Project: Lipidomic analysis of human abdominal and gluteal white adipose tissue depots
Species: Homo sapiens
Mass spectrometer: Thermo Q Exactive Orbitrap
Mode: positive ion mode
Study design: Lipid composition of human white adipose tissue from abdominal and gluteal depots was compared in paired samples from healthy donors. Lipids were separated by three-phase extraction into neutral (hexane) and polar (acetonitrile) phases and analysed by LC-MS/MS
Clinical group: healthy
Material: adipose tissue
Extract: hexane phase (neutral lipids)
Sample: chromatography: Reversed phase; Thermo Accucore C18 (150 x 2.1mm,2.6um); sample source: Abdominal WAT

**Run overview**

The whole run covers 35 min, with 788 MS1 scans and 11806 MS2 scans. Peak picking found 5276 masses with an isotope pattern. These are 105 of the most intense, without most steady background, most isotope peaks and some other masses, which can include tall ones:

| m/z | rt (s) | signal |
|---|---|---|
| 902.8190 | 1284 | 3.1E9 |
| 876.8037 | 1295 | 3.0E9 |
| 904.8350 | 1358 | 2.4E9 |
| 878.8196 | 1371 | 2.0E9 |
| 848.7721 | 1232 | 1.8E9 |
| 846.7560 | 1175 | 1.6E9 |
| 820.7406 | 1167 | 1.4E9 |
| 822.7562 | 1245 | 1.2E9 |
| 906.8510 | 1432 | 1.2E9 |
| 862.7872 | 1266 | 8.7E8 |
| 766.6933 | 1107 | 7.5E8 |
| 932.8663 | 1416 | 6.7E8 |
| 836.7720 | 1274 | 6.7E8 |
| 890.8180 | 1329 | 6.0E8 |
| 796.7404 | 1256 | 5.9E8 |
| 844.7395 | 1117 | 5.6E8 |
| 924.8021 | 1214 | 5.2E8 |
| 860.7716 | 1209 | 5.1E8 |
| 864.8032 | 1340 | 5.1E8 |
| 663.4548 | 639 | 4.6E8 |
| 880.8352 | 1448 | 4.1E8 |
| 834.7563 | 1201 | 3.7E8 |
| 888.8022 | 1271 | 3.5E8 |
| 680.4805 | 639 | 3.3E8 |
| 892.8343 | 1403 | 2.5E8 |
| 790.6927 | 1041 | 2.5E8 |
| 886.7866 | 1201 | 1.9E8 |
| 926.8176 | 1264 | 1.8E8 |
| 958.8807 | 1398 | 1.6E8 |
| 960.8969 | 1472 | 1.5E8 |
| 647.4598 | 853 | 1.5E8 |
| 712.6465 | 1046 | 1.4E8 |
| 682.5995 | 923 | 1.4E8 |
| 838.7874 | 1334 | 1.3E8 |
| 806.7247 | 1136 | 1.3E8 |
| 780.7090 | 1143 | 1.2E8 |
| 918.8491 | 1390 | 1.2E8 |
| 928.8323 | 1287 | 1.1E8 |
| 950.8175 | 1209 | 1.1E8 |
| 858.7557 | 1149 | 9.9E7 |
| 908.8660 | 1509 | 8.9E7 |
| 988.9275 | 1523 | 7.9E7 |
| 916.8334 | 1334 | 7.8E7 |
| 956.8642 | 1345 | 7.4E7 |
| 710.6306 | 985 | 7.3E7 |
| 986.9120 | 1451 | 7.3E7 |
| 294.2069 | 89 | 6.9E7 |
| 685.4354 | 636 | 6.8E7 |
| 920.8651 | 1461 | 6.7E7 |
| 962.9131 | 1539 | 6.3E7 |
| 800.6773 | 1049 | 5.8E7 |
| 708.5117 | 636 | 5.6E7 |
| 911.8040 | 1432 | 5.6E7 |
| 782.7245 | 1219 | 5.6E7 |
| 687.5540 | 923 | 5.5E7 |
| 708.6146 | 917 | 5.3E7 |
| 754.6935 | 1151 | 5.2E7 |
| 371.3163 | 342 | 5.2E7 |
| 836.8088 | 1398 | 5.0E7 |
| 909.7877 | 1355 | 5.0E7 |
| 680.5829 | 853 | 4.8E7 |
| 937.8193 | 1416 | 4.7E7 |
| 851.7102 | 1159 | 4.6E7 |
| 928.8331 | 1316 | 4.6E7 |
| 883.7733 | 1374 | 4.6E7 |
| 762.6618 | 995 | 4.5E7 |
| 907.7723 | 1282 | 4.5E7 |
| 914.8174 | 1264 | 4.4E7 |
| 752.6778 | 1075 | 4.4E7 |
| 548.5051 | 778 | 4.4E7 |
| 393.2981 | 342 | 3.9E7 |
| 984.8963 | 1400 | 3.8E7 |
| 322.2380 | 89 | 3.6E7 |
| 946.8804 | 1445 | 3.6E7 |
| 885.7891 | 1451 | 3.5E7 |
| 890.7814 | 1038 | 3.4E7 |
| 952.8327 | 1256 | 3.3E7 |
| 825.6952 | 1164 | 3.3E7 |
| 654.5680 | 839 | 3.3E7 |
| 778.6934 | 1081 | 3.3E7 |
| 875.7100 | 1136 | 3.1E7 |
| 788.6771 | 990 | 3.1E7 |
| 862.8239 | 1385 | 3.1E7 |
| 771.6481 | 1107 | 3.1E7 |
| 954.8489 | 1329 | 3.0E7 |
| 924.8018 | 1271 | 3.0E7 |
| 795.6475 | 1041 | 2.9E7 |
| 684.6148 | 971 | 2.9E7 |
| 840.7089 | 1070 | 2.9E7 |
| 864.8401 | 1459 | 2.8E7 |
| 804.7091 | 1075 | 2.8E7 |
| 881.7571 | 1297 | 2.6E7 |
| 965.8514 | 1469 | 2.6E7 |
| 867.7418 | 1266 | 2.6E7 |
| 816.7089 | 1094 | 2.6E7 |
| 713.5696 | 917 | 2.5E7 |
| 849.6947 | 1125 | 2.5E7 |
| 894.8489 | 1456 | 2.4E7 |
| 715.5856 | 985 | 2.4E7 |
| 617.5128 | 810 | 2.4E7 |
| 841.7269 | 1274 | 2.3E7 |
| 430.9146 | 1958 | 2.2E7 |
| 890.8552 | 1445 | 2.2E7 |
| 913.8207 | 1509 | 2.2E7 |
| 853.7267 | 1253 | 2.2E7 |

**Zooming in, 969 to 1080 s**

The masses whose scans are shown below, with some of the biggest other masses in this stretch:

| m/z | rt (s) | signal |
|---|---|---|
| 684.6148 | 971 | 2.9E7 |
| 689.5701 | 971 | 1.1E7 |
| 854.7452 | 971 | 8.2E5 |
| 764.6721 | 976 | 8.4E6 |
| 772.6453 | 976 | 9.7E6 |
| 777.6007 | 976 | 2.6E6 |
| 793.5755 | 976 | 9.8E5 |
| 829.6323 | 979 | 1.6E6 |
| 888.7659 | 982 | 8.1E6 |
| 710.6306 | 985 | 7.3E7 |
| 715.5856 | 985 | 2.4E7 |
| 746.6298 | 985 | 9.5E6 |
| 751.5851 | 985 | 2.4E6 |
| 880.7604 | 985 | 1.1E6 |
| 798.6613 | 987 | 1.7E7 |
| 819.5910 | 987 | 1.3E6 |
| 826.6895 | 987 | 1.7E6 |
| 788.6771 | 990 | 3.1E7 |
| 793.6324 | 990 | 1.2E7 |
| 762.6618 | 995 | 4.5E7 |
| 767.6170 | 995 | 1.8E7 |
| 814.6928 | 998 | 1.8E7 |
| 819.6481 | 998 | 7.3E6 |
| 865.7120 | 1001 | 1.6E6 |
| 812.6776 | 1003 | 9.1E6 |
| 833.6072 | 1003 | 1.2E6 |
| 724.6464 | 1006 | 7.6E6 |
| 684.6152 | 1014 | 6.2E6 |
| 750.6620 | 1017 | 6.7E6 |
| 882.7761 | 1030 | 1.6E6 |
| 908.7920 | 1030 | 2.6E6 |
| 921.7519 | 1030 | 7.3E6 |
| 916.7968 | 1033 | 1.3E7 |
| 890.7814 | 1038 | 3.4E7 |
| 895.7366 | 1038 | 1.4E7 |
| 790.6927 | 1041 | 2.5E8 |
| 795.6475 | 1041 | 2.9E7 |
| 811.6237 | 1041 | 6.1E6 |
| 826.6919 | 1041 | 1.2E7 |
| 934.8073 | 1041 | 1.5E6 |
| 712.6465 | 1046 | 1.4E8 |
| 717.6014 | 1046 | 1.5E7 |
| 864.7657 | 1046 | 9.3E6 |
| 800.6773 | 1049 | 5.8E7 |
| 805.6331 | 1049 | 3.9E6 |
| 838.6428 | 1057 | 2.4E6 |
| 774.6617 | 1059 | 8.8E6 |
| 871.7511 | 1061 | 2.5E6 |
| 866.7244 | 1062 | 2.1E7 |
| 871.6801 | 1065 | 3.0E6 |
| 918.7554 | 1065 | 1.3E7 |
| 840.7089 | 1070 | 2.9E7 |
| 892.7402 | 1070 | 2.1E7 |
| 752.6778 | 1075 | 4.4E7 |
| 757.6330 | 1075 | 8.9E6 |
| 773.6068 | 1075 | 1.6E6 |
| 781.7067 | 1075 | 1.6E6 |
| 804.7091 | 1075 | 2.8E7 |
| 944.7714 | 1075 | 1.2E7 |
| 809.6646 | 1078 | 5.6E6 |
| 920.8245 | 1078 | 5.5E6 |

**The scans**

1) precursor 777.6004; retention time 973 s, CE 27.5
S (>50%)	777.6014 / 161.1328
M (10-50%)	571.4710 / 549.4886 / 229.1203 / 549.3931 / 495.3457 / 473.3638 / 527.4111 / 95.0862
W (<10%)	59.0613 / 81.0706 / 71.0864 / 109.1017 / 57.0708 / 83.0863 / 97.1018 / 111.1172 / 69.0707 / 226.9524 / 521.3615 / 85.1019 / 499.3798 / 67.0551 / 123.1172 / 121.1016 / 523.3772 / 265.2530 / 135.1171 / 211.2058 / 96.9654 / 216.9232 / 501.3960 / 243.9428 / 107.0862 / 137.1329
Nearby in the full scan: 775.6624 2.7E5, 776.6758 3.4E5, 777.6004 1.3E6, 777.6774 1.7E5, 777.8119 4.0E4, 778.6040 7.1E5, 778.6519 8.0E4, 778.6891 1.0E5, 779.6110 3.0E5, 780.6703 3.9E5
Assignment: Tentative composition C48H82NaO6+.
Peak assignments: 777.6014 C48H82NaO6+ precursor; 571.4710 C35H64NaO4+; 549.3931 C34H54NaO4+; 523.3772 C32H52NaO4+; 521.3615 C32H50NaO4+; 495.3457 C30H48NaO4+; 265.2530 C18H33O+; 229.1203 C13H18NaO2+; 211.2058 C14H27O+; 161.1328 C12H17+; 111.1172 C8H15+; 109.1017 C8H13+; 97.1018 C7H13+; 95.0862 C7H11+; 85.1019 C6H13+; 83.0863 C6H11+; 81.0706 C6H9+; 71.0864 C5H11+; 69.0707 C5H9+; 67.0551 C5H7+; 57.0708 C4H9+

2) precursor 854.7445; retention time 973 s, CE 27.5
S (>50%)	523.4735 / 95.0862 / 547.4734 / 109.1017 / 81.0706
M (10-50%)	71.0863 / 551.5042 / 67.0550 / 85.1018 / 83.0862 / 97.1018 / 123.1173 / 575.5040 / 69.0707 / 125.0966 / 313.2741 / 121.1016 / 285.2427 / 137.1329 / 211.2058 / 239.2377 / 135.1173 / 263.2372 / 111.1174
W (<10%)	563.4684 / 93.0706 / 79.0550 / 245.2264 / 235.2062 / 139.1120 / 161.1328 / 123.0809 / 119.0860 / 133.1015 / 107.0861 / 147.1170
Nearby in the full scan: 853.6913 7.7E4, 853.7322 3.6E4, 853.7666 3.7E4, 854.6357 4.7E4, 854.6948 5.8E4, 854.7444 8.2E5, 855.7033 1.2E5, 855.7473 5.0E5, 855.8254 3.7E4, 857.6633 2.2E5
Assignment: By mass alone: 161.1328 C12H17+, 147.1170 C11H15+, 137.1329 C10H17+, 133.1015 C10H13+, 125.0966 C8H13O+, 123.0809 C8H11O+, 119.0860 C9H11+, 111.1174 C8H15+, 109.1017 C8H13+, 107.0861 C8H11+, 97.1018 C7H13+, 95.0862 C7H11+, 93.0706 C7H9+, 85.1018 C6H13+, 83.0862 C6H11+, 81.0706 C6H9+, 79.0550 C6H7+, 71.0863 C5H11+, 69.0707 C5H9+, 67.0550 C5H7+.

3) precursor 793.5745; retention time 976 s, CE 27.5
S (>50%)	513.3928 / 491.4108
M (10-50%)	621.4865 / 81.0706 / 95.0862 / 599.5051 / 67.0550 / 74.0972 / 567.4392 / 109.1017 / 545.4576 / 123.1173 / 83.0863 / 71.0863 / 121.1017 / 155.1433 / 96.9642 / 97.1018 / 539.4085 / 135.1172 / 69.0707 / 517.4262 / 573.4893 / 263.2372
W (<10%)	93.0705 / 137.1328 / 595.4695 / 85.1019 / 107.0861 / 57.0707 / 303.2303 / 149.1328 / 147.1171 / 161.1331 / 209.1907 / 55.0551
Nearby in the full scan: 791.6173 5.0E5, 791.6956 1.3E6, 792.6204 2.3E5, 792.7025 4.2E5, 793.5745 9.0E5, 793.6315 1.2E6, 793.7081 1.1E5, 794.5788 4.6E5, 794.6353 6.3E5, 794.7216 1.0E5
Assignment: Elutes with scan 1, and the two masses fit one molecule, C48H82O6, as [M+Na]+ there and [M+K]+ here. So this ion is probably C48H82KO6+.
Peak assignments: 621.4865 C36H70KO5+ loss of C12H12O; 599.5051 C39H67O4+ loss of C9H15KO2; 573.4893 C37H65O4+; 567.4392 C32H64KO5+; 545.4576 C35H61O4+; 539.4085 C30H60KO5+; 517.4262 C33H57O4+; 513.3928 C28H58KO5+; 491.4108 C31H55O4+; 209.1907 C14H25O+; 161.1331 C12H17+; 155.1433 C10H19O+; 149.1328 C11H17+; 147.1171 C11H15+; 137.1328 C10H17+; 109.1017 C8H13+; 107.0861 C8H11+; 97.1018 C7H13+; 95.0862 C7H11+; 93.0705 C7H9+; 85.1019 C6H13+; 83.0863 C6H11+; 81.0706 C6H9+; 71.0863 C5H11+; 69.0707 C5H9+; 67.0550 C5H7+; 57.0707 C4H9+; 55.0551 C4H7+

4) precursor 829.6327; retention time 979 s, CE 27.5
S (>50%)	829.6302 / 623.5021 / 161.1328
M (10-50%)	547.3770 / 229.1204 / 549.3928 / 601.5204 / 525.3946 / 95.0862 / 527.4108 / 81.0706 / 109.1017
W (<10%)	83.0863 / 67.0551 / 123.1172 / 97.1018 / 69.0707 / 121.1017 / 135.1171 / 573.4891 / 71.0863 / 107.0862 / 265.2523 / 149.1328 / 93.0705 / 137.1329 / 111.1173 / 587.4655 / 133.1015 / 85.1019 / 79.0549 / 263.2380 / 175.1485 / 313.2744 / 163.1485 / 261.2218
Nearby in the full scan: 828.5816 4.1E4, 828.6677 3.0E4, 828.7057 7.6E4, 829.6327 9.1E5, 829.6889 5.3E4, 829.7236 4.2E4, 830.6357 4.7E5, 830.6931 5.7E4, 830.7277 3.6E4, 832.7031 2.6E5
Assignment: By mass alone: 161.1328 C12H17+, 149.1328 C11H17+, 137.1329 C10H17+, 133.1015 C10H13+, 111.1173 C8H15+, 109.1017 C8H13+, 107.0862 C8H11+, 97.1018 C7H13+, 95.0862 C7H11+, 93.0705 C7H9+, 83.0863 C6H11+, 81.0706 C6H9+, 71.0863 C5H11+, 69.0707 C5H9+, 67.0551 C5H7+.

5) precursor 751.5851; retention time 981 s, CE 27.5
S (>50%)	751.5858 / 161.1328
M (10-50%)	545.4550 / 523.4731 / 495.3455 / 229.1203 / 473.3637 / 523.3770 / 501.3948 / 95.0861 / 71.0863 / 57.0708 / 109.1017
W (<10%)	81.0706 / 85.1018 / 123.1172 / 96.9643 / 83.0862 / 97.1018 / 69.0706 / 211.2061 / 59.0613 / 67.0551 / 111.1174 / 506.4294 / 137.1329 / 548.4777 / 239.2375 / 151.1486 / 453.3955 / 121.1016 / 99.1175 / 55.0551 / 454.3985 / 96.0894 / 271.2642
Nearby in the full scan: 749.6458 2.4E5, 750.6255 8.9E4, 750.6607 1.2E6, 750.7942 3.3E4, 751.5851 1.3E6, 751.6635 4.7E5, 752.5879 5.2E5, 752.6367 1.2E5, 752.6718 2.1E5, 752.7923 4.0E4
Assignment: Ion C46H80NaO6+, likely [M+Na]+ of C46H80O6; structure open. Estimated probability 0.88. Class: Glycerolipids. Another ion of the same compound would help confirm this.
Peak assignments: 751.5858 C46H80NaO6+ precursor; 545.4550 C33H62NaO4+; 523.3770 C32H52NaO4+; 495.3455 C30H48NaO4+; 229.1203 C13H18NaO2+; 211.2061 C14H27O+; 161.1328 C12H17+; 137.1329 C10H17+; 111.1174 C8H15+; 109.1017 C8H13+; 97.1018 C7H13+; 95.0861 C7H11+; 85.1018 C6H13+; 83.0862 C6H11+; 81.0706 C6H9+; 71.0863 C5H11+; 69.0706 C5H9+; 67.0551 C5H7+; 57.0708 C4H9+

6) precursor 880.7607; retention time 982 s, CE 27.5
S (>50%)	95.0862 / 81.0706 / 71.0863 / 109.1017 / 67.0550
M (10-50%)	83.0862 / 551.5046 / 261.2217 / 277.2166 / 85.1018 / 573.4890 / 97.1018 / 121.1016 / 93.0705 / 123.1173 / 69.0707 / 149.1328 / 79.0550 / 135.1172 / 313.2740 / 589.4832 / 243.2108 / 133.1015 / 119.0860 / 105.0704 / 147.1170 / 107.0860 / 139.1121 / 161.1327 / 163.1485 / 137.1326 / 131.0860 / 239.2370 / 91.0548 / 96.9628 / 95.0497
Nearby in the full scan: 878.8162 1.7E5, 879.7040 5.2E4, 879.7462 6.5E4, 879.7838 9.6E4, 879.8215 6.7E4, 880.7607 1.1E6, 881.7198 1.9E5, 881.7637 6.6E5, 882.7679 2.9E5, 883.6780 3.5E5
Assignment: Tentative composition C53H102NO8+.
Peak assignments: 551.5046 C35H67O4+; 277.2166 C18H29O2+; 261.2217 C18H29O+; 163.1485 C12H19+; 161.1327 C12H17+; 149.1328 C11H17+; 147.1170 C11H15+; 139.1121 C9H15O+; 137.1326 C10H17+; 133.1015 C10H13+; 131.0860 C10H11+; 119.0860 C9H11+; 109.1017 C8H13+; 107.0860 C8H11+; 105.0704 C8H9+; 97.1018 C7H13+; 95.0862 C7H11+; 95.0497 C6H7O+; 93.0705 C7H9+; 91.0548 C7H7+; 85.1018 C6H13+; 83.0862 C6H11+; 81.0706 C6H9+; 79.0550 C6H7+; 71.0863 C5H11+; 69.0707 C5H9+; 67.0550 C5H7+

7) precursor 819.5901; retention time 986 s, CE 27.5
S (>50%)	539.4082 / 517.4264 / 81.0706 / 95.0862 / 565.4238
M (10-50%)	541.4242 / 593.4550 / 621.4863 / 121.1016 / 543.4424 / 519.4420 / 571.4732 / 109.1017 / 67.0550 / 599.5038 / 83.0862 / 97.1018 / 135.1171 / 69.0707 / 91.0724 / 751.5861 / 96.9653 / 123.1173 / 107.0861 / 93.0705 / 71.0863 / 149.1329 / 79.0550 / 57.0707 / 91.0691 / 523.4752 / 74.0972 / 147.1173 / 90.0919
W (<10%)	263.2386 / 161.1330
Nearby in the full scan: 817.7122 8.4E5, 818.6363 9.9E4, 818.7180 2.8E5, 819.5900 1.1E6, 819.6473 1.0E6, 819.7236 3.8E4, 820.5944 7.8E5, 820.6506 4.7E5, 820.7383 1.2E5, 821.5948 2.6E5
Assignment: By mass alone: 161.1330 C12H17+, 149.1329 C11H17+, 147.1173 C11H15+, 109.1017 C8H13+, 107.0861 C8H11+, 97.1018 C7H13+, 95.0862 C7H11+, 93.0705 C7H9+, 90.0919 C4H12NO+, 83.0862 C6H11+, 81.0706 C6H9+, 79.0550 C6H7+, 74.0972 C4H12N+, 71.0863 C5H11+, 69.0707 C5H9+, 67.0550 C5H7+, 57.0707 C4H9+.

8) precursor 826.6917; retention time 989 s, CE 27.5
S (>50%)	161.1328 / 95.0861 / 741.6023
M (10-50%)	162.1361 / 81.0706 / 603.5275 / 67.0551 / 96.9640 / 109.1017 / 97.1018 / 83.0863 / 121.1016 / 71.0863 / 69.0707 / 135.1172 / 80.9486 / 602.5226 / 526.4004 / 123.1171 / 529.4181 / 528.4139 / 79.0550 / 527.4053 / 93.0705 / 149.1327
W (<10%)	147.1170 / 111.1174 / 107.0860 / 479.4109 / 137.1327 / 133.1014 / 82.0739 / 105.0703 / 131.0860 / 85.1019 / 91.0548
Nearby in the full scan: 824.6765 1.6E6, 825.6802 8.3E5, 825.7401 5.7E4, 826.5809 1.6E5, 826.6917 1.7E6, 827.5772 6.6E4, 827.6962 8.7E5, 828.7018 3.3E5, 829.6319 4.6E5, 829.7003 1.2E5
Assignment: By mass alone: 161.1328 C12H17+, 149.1327 C11H17+, 147.1170 C11H15+, 137.1327 C10H17+, 133.1014 C10H13+, 131.0860 C10H11+, 111.1174 C8H15+, 109.1017 C8H13+, 107.0860 C8H11+, 105.0703 C8H9+, 97.1018 C7H13+, 95.0861 C7H11+, 93.0705 C7H9+, 91.0548 C7H7+, 85.1019 C6H13+, 83.0863 C6H11+, 81.0706 C6H9+, 79.0550 C6H7+, 71.0863 C5H11+, 69.0707 C5H9+, 67.0551 C5H7+.

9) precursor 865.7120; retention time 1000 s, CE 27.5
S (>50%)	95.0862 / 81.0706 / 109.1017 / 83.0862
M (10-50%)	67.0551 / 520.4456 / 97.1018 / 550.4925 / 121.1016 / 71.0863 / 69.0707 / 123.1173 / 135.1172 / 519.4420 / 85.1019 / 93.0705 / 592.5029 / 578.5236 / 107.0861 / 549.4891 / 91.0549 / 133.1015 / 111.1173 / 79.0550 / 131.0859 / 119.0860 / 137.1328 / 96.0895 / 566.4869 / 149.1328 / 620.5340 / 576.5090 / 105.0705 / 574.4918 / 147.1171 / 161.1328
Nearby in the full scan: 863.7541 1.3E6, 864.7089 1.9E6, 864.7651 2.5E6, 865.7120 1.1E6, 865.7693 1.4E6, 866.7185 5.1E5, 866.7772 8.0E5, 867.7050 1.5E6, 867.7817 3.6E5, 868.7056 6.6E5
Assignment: Tentative composition C55H94NO6+. The spectrum may be mixed.

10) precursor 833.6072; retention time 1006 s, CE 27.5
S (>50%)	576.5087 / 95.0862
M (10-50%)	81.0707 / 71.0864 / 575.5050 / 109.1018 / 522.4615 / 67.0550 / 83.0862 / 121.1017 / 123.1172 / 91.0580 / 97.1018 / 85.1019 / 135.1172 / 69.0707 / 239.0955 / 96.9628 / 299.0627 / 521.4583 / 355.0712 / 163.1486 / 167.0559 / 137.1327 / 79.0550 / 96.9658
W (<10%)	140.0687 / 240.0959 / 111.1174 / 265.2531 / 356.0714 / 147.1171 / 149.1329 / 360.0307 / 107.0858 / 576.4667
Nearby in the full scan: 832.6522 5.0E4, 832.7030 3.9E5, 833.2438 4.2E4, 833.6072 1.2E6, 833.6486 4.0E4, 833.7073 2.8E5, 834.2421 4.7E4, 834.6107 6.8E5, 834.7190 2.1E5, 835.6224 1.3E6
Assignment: The ion is C51H86KO6+. Estimated probability 0.97. Class: Glycerolipids. Another ion of the same compound would help confirm this.
Peak assignments: 575.5050 C37H67O4+; 521.4583 C33H61O4+; 265.2531 C18H33O+; 167.0559 C5H11O6+; 163.1486 C12H19+; 149.1329 C11H17+; 147.1171 C11H15+; 137.1327 C10H17+; 111.1174 C8H15+; 109.1018 C8H13+; 107.0858 C8H11+; 97.1018 C7H13+; 95.0862 C7H11+; 85.1019 C6H13+; 83.0862 C6H11+; 81.0707 C6H9+; 79.0550 C6H7+; 71.0864 C5H11+; 69.0707 C5H9+; 67.0550 C5H7+

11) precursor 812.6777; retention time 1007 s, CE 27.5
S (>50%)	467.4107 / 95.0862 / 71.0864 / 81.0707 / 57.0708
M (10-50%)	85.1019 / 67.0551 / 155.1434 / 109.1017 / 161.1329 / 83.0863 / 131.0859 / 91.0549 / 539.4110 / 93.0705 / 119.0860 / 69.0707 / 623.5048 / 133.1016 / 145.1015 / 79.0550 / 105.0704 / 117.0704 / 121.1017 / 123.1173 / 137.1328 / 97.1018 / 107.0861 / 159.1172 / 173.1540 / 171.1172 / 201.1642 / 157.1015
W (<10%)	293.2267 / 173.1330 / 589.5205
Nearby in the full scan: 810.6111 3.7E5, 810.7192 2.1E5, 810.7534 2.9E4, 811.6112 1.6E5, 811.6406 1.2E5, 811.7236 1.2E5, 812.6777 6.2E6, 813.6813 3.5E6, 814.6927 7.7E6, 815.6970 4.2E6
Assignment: triacylglycerol; TG 48:6; C51H86O6; [M+NH4]+.
Peak assignments: 623.5048 C41H67O4+ loss of C10H23NO2; 589.5205 C38H69O4+; 539.4110 C35H55O4+; 467.4107 C29H55O4+; 293.2267 C22H29+; 201.1642 C15H21+; 173.1540 C10H21O2+; 173.1330 C13H17+; 171.1172 C13H15+; 161.1329 C12H17+; 159.1172 C12H15+; 157.1015 C12H13+; 155.1434 C10H19O+; 145.1015 C11H13+; 137.1328 C10H17+; 133.1016 C10H13+; 131.0859 C10H11+; 119.0860 C9H11+; 117.0704 C9H9+; 109.1017 C8H13+; 107.0861 C8H11+; 105.0704 C8H9+; 97.1018 C7H13+; 95.0862 C7H11+; 93.0705 C7H9+; 91.0549 C7H7+; 85.1019 C6H13+; 83.0863 C6H11+; 81.0707 C6H9+; 79.0550 C6H7+; 71.0864 C5H11+; 69.0707 C5H9+; 67.0551 C5H7+; 57.0708 C4H9+

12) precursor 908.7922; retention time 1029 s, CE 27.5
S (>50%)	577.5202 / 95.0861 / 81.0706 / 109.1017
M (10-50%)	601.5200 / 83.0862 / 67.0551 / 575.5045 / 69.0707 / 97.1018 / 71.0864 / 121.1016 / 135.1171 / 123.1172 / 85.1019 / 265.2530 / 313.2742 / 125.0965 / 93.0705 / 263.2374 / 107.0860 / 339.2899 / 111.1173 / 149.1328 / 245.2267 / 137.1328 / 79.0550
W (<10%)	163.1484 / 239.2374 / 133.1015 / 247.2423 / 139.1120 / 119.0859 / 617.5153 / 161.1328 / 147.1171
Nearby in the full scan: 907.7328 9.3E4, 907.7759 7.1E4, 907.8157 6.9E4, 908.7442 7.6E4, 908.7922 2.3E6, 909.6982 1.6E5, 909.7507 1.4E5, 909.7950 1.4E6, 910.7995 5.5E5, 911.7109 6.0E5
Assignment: Tentative composition C55H106NO8+.
Peak assignments: 577.5202 C37H69O4+; 575.5045 C37H67O4+; 339.2899 C21H39O3+; 313.2742 C19H37O3+; 265.2530 C18H33O+; 263.2374 C18H31O+; 245.2267 C18H29+; 239.2374 C16H31O+; 163.1484 C12H19+; 161.1328 C12H17+; 149.1328 C11H17+; 147.1171 C11H15+; 139.1120 C9H15O+; 137.1328 C10H17+; 133.1015 C10H13+; 125.0965 C8H13O+; 119.0859 C9H11+; 111.1173 C8H15+; 109.1017 C8H13+; 107.0860 C8H11+; 97.1018 C7H13+; 95.0861 C7H11+; 93.0705 C7H9+; 85.1019 C6H13+; 83.0862 C6H11+; 81.0706 C6H9+; 79.0550 C6H7+; 71.0864 C5H11+; 69.0707 C5H9+; 67.0551 C5H7+

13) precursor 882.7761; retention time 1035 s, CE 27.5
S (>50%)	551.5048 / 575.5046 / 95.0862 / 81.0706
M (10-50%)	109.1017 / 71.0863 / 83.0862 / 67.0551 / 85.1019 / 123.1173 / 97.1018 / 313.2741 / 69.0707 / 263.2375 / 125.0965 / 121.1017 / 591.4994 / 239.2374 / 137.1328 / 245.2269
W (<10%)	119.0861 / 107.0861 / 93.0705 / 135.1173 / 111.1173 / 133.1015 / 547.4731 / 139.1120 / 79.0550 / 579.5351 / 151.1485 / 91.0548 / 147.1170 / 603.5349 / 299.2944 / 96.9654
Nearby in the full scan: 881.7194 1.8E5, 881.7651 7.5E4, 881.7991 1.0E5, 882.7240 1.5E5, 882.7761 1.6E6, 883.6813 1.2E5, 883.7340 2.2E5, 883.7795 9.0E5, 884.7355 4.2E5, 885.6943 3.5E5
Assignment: Ion C53H104NO8+, likely [M+NH4]+ of C53H100O8; structure open. Estimated probability 0.97. Class: Glycerolipids.
Peak assignments: 551.5048 C35H67O4+; 263.2375 C18H31O+; 245.2269 C18H29+; 239.2374 C16H31O+; 151.1485 C11H19+; 147.1170 C11H15+; 139.1120 C9H15O+; 137.1328 C10H17+; 133.1015 C10H13+; 125.0965 C8H13O+; 119.0861 C9H11+; 111.1173 C8H15+; 109.1017 C8H13+; 107.0861 C8H11+; 97.1018 C7H13+; 95.0862 C7H11+; 93.0705 C7H9+; 91.0548 C7H7+; 85.1019 C6H13+; 83.0862 C6H11+; 81.0706 C6H9+; 79.0550 C6H7+; 71.0863 C5H11+; 69.0707 C5H9+; 67.0551 C5H7+

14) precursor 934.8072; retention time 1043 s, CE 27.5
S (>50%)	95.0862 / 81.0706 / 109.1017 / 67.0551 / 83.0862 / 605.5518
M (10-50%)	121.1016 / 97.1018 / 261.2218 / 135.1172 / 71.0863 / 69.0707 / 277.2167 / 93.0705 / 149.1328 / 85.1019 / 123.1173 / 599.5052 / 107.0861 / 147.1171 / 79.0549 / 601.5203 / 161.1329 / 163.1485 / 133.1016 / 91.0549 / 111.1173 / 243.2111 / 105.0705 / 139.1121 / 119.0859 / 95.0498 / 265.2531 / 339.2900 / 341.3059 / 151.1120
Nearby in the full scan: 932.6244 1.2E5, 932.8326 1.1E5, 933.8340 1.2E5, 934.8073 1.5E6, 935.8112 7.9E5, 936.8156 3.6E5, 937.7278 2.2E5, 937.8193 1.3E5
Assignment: Tentative composition C57H108NO8+. Another ion of the same compound would help confirm this. Estimated probability 0.57.
Peak assignments: 605.5518 C39H73O4+; 601.5203 C39H69O4+; 341.3059 C21H41O3+; 339.2900 C21H39O3+; 277.2167 C18H29O2+; 265.2531 C18H33O+; 261.2218 C18H29O+; 243.2111 C18H27+; 163.1485 C12H19+; 161.1329 C12H17+; 151.1120 C10H15O+; 149.1328 C11H17+; 147.1171 C11H15+; 139.1121 C9H15O+; 133.1016 C10H13+; 119.0859 C9H11+; 111.1173 C8H15+; 109.1017 C8H13+; 107.0861 C8H11+; 105.0705 C8H9+; 97.1018 C7H13+; 95.0862 C7H11+; 95.0498 C6H7O+; 93.0705 C7H9+; 91.0549 C7H7+; 85.1019 C6H13+; 83.0862 C6H11+; 81.0706 C6H9+; 79.0549 C6H7+; 71.0863 C5H11+; 69.0707 C5H9+; 67.0551 C5H7+

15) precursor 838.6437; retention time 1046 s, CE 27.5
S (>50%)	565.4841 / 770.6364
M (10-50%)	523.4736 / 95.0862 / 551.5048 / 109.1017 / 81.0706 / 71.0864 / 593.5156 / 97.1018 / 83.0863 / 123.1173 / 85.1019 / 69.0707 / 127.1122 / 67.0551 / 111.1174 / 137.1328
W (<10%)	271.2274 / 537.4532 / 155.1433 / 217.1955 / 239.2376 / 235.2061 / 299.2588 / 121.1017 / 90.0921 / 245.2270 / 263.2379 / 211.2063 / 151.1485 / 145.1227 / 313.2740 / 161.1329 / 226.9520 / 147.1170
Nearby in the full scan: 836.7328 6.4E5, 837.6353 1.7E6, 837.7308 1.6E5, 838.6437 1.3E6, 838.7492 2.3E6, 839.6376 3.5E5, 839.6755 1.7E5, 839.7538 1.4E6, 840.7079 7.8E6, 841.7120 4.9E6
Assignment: By mass alone: 137.1328 C10H17+, 127.1122 C8H15O+, 111.1174 C8H15+, 109.1017 C8H13+, 97.1018 C7H13+, 95.0862 C7H11+, 90.0921 C4H12NO+, 85.1019 C6H13+, 83.0863 C6H11+, 81.0706 C6H9+, 71.0864 C5H11+, 69.0707 C5H9+, 67.0551 C5H7+. The spectrum may be mixed.

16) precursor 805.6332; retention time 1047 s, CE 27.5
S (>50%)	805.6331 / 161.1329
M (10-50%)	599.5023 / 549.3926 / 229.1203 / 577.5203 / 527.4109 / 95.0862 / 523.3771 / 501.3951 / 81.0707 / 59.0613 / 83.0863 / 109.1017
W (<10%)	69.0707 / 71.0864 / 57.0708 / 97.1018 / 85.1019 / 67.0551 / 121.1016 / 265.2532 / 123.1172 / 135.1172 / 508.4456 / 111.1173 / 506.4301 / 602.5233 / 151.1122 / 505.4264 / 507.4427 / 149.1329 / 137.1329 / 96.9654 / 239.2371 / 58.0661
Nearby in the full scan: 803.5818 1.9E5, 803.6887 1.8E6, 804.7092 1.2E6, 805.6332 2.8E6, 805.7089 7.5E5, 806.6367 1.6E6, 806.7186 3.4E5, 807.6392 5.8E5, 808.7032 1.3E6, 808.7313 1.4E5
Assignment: Tentative composition C50H86NaO6+.
Peak assignments: 805.6331 C50H86NaO6+ precursor; 599.5023 C37H68NaO4+; 549.3926 C34H54NaO4+; 523.3771 C32H52NaO4+; 265.2532 C18H33O+; 229.1203 C13H18NaO2+; 161.1329 C12H17+; 151.1122 C10H15O+; 111.1173 C8H15+; 109.1017 C8H13+; 97.1018 C7H13+; 95.0862 C7H11+; 85.1019 C6H13+; 83.0863 C6H11+; 81.0707 C6H9+; 71.0864 C5H11+; 69.0707 C5H9+; 67.0551 C5H7+; 57.0708 C4H9+

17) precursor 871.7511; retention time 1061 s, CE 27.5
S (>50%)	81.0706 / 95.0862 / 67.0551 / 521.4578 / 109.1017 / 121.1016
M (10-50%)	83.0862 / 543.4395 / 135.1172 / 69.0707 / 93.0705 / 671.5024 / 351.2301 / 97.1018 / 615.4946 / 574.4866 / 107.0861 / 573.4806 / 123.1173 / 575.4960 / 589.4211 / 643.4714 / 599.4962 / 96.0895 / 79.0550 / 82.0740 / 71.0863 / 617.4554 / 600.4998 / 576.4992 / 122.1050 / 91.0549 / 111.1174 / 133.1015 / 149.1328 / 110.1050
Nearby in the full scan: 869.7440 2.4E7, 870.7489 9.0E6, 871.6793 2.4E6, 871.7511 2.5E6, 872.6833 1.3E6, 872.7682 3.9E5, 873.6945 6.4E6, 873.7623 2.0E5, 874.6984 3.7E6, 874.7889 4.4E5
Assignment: The ion is C54H99N2O6+. Another ion of the same compound would help confirm this. Estimated probability 0.96.
Peak assignments: 617.4554 C36H61N2O6+; 600.4998 C38H66NO4+; 599.4962 C38H65NO4+•; 575.4960 C36H65NO4+•; 574.4866 C36H64NO4+; 543.4395 C30H59N2O6+; 521.4578 C33H61O4+; 351.2301 C19H31N2O4+; 149.1328 C11H17+; 133.1015 C10H13+; 111.1174 C8H15+; 109.1017 C8H13+; 107.0861 C8H11+; 97.1018 C7H13+; 95.0862 C7H11+; 93.0705 C7H9+; 91.0549 C7H7+; 83.0862 C6H11+; 81.0706 C6H9+; 79.0550 C6H7+; 71.0863 C5H11+; 69.0707 C5H9+; 67.0551 C5H7+

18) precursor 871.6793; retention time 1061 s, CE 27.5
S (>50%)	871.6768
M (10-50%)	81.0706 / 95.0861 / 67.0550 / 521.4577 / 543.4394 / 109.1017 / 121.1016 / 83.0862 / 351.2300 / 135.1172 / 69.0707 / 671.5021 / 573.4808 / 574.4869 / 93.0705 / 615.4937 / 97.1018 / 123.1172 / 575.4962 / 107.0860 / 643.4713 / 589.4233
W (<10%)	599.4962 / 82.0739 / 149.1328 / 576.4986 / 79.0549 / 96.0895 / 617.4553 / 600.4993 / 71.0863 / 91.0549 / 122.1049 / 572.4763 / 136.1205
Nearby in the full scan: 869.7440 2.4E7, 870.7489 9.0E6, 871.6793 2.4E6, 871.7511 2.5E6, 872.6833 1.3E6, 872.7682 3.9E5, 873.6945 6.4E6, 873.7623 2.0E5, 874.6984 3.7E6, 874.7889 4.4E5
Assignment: By mass alone: 149.1328 C11H17+, 109.1017 C8H13+, 107.0860 C8H11+, 97.1018 C7H13+, 95.0861 C7H11+, 93.0705 C7H9+, 91.0549 C7H7+, 83.0862 C6H11+, 81.0706 C6H9+, 79.0549 C6H7+, 71.0863 C5H11+, 69.0707 C5H9+, 67.0550 C5H7+. Commonly read as 91.0549 (benzyl or tropylium), though other structures fit. The spectrum may be mixed.

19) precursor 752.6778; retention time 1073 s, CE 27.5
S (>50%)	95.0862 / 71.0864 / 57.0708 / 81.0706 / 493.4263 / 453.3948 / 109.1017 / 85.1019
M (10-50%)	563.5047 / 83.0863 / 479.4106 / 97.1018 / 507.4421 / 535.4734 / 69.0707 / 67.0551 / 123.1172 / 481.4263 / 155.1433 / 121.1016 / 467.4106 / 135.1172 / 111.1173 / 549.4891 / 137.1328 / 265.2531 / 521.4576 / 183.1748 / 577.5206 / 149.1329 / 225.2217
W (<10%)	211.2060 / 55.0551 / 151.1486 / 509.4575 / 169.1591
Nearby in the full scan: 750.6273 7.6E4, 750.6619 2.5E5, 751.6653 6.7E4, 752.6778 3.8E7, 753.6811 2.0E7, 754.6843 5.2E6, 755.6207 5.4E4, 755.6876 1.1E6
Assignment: Level 3: TG 43:1 | C46H86O6 | [M+NH4]+.
Peak assignments: 577.5206 C37H69O4+ loss of C9H21NO2; 563.5047 C36H67O4+ loss of C10H23NO2; 549.4891 C35H65O4+; 535.4734 C34H63O4+; 521.4576 C33H61O4+; 509.4575 C32H61O4+; 507.4421 C32H59O4+; 493.4263 C31H57O4+; 481.4263 C30H57O4+; 479.4106 C30H55O4+; 467.4106 C29H55O4+; 453.3948 C28H53O4+; 265.2531 C18H33O+; 225.2217 C15H29O+; 211.2060 C14H27O+; 183.1748 C12H23O+; 169.1591 C11H21O+; 155.1433 C10H19O+; 151.1486 C11H19+; 149.1329 C11H17+; 137.1328 C10H17+; 111.1173 C8H15+; 109.1017 C8H13+; 97.1018 C7H13+; 95.0862 C7H11+; 85.1019 C6H13+; 83.0863 C6H11+; 81.0706 C6H9+; 71.0864 C5H11+; 69.0707 C5H9+; 67.0551 C5H7+; 57.0708 C4H9+; 55.0551 C4H7+

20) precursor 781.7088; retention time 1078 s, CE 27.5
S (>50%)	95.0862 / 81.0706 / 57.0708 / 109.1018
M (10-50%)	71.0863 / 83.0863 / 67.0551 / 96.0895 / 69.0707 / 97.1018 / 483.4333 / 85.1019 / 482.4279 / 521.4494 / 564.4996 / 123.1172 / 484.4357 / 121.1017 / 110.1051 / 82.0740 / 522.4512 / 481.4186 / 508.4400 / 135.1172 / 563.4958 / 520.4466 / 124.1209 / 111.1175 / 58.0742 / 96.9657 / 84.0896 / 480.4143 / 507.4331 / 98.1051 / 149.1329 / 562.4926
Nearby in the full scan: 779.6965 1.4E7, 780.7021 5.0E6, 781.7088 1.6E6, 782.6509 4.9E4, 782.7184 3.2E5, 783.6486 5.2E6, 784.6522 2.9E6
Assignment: By mass alone: 149.1329 C11H17+, 111.1175 C8H15+, 109.1018 C8H13+, 97.1018 C7H13+, 95.0862 C7H11+, 85.1019 C6H13+, 83.0863 C6H11+, 81.0706 C6H9+, 71.0863 C5H11+, 69.0707 C5H9+, 67.0551 C5H7+, 57.0708 C4H9+.

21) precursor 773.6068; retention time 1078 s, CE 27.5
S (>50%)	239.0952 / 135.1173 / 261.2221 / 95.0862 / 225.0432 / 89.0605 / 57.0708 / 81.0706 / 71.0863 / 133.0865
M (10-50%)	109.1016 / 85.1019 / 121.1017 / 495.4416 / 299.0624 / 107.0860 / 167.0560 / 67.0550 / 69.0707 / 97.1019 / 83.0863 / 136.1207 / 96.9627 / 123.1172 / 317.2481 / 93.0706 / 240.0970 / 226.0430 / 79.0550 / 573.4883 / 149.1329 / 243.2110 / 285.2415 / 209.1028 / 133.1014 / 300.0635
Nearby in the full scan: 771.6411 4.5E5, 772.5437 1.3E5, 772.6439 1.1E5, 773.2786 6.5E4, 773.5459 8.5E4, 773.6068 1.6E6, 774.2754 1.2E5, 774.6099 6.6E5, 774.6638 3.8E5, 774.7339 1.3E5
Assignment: Appears at about the same time as scan 19, and the two masses fit one molecule, C46H86O6, as [M+NH4]+ there and [M+K]+ here. So this ion is probably C46H86KO6+.
Peak assignments: 495.4416 C31H59O4+; 317.2481 C21H33O2+; 261.2221 C18H29O+; 243.2110 C18H27+; 209.1028 C8H17O6+; 167.0560 C5H11O6+; 149.1329 C11H17+; 133.1014 C10H13+; 109.1016 C8H13+; 107.0860 C8H11+; 97.1019 C7H13+; 95.0862 C7H11+; 93.0706 C7H9+; 85.1019 C6H13+; 83.0863 C6H11+; 81.0706 C6H9+; 79.0550 C6H7+; 71.0863 C5H11+; 69.0707 C5H9+; 67.0550 C5H7+; 57.0708 C4H9+

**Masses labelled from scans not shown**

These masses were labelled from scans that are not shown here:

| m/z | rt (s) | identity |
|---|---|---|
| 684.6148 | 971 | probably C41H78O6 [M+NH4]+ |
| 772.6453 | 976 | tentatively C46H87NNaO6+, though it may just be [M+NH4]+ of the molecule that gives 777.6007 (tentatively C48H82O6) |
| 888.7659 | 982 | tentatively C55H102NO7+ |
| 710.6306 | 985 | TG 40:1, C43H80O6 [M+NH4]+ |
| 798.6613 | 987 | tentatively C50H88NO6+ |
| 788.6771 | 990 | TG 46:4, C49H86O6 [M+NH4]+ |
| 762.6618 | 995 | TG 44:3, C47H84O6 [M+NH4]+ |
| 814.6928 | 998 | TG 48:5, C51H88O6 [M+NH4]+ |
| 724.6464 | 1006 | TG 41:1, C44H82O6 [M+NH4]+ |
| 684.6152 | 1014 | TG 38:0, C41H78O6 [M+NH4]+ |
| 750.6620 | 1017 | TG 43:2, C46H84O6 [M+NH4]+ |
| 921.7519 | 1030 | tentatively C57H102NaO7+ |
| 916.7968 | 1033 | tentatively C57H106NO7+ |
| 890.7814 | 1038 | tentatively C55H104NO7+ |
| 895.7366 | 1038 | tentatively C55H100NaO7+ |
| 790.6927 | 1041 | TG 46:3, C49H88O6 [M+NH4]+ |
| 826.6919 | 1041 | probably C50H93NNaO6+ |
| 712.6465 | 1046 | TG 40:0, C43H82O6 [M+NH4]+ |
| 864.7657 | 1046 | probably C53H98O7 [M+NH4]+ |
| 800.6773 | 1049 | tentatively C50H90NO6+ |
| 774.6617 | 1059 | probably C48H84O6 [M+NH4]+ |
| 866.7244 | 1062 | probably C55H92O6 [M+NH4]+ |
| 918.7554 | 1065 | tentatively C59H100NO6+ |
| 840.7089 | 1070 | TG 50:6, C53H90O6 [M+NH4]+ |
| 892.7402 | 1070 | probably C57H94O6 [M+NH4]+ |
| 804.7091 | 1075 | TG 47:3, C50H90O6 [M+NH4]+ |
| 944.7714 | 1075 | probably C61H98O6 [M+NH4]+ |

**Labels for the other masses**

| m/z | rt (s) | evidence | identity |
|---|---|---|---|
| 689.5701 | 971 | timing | probably [M+Na]+ of the molecule that gives 684.6148 (C41H78O6) |
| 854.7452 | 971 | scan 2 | not assigned |
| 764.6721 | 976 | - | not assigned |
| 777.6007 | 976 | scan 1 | tentatively C48H82NaO6+, which with 793.5755 fits [M+Na]+ of C48H82O6 |
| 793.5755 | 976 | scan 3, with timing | probably [M+K]+ of the molecule that gives 777.6007 (tentatively C48H82O6) |
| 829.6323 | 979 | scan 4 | not assigned |
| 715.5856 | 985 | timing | probably [M+Na]+ of the molecule that gives 710.6306 (TG 40:1) |
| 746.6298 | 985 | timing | probably [M+NH4]+ of the molecule that gives 751.5851 (C46H80O6) |
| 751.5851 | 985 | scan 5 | probably C46H80O6 [M+Na]+ |
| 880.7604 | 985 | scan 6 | tentatively C53H102NO8+ |
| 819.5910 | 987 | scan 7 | not assigned |
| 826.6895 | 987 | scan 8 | not assigned |
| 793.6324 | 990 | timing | probably [M+Na]+ of the molecule that gives 788.6771 (TG 46:4) |
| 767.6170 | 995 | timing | probably [M+Na]+ of the molecule that gives 762.6618 (TG 44:3) |
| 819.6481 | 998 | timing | probably [M+Na]+ of the molecule that gives 814.6928 (TG 48:5) |
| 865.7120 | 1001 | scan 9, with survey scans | probably an isotope peak of 864.7090 |
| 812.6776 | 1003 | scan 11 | TG 48:6, C51H86O6 [M+NH4]+ |
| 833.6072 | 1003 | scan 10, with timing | probably [M+K]+ of the molecule that gives 812.6776 (TG 48:6) |
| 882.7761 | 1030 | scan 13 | probably C53H100O8 [M+NH4]+ |
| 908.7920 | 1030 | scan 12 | tentatively C55H106NO8+ |
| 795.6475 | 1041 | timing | probably [M+Na]+ of the molecule that gives 790.6927 (TG 46:3) |
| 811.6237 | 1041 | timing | probably [M+K]+ of the molecule that gives 790.6927 (TG 46:3) |
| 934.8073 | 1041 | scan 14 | tentatively C57H108NO8+ |
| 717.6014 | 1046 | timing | probably [M+Na]+ of the molecule that gives 712.6465 (TG 40:0) |
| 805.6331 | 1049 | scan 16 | tentatively C50H86NaO6+ |
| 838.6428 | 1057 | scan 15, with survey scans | probably an isotope peak of 837.6394 |
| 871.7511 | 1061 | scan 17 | probably C54H99N2O6+ |
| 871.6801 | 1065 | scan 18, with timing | probably [M+Na]+ of the molecule that gives 866.7244 (C55H92O6) |
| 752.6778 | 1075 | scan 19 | TG 43:1, C46H86O6 [M+NH4]+ |
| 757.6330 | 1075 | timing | probably [M+Na]+ of the molecule that gives 752.6778 (TG 43:1) |
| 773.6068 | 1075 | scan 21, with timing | probably [M+K]+ of the molecule that gives 752.6778 (TG 43:1) |
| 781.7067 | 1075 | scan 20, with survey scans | probably an isotope peak of 778.6934 |
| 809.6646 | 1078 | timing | probably [M+Na]+ of the molecule that gives 804.7091 (TG 47:3) |
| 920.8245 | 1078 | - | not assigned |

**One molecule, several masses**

- At 971 s, 2 masses probably come from one molecule, C41H78O6: 684.6148 [M+NH4]+ and 689.5701 [M+Na]+.
- At 976 s, 2 masses probably come from one molecule, C48H82O6: 777.6007 [M+Na]+ and 793.5755 [M+K]+.
- At 985 s, 2 masses probably come from one molecule, TG 40:1 (C43H80O6): 710.6306 [M+NH4]+ and 715.5856 [M+Na]+.
- At 985 s, 2 masses probably come from one molecule, C46H80O6: 751.5851 [M+Na]+ and 746.6298 [M+NH4]+.
- At 990 s, 2 masses probably come from one molecule, TG 46:4 (C49H86O6): 788.6771 [M+NH4]+ and 793.6324 [M+Na]+.
- At 995 s, 2 masses probably come from one molecule, TG 44:3 (C47H84O6): 762.6618 [M+NH4]+ and 767.6170 [M+Na]+.
- At 998 s, 2 masses probably come from one molecule, TG 48:5 (C51H88O6): 814.6928 [M+NH4]+ and 819.6481 [M+Na]+.
- At 1003 s, 2 masses probably come from one molecule, TG 48:6 (C51H86O6): 812.6776 [M+NH4]+ and 833.6072 [M+K]+.
- At 1041 s, 3 masses probably come from one molecule, TG 46:3 (C49H88O6): 790.6927 [M+NH4]+, 795.6475 [M+Na]+ and 811.6237 [M+K]+.
- At 1046 s, 2 masses probably come from one molecule, TG 40:0 (C43H82O6): 712.6465 [M+NH4]+ and 717.6014 [M+Na]+.
- At 1062 s, 2 masses probably come from one molecule, C55H92O6: 866.7244 [M+NH4]+ and 871.6801 [M+Na]+.
- At 1075 s, 3 masses probably come from one molecule, TG 43:1 (C46H86O6): 752.6778 [M+NH4]+, 757.6330 [M+Na]+ and 773.6068 [M+K]+.
- At 1075 s, 2 masses probably come from one molecule, TG 47:3 (C50H90O6): 804.7091 [M+NH4]+ and 809.6646 [M+Na]+.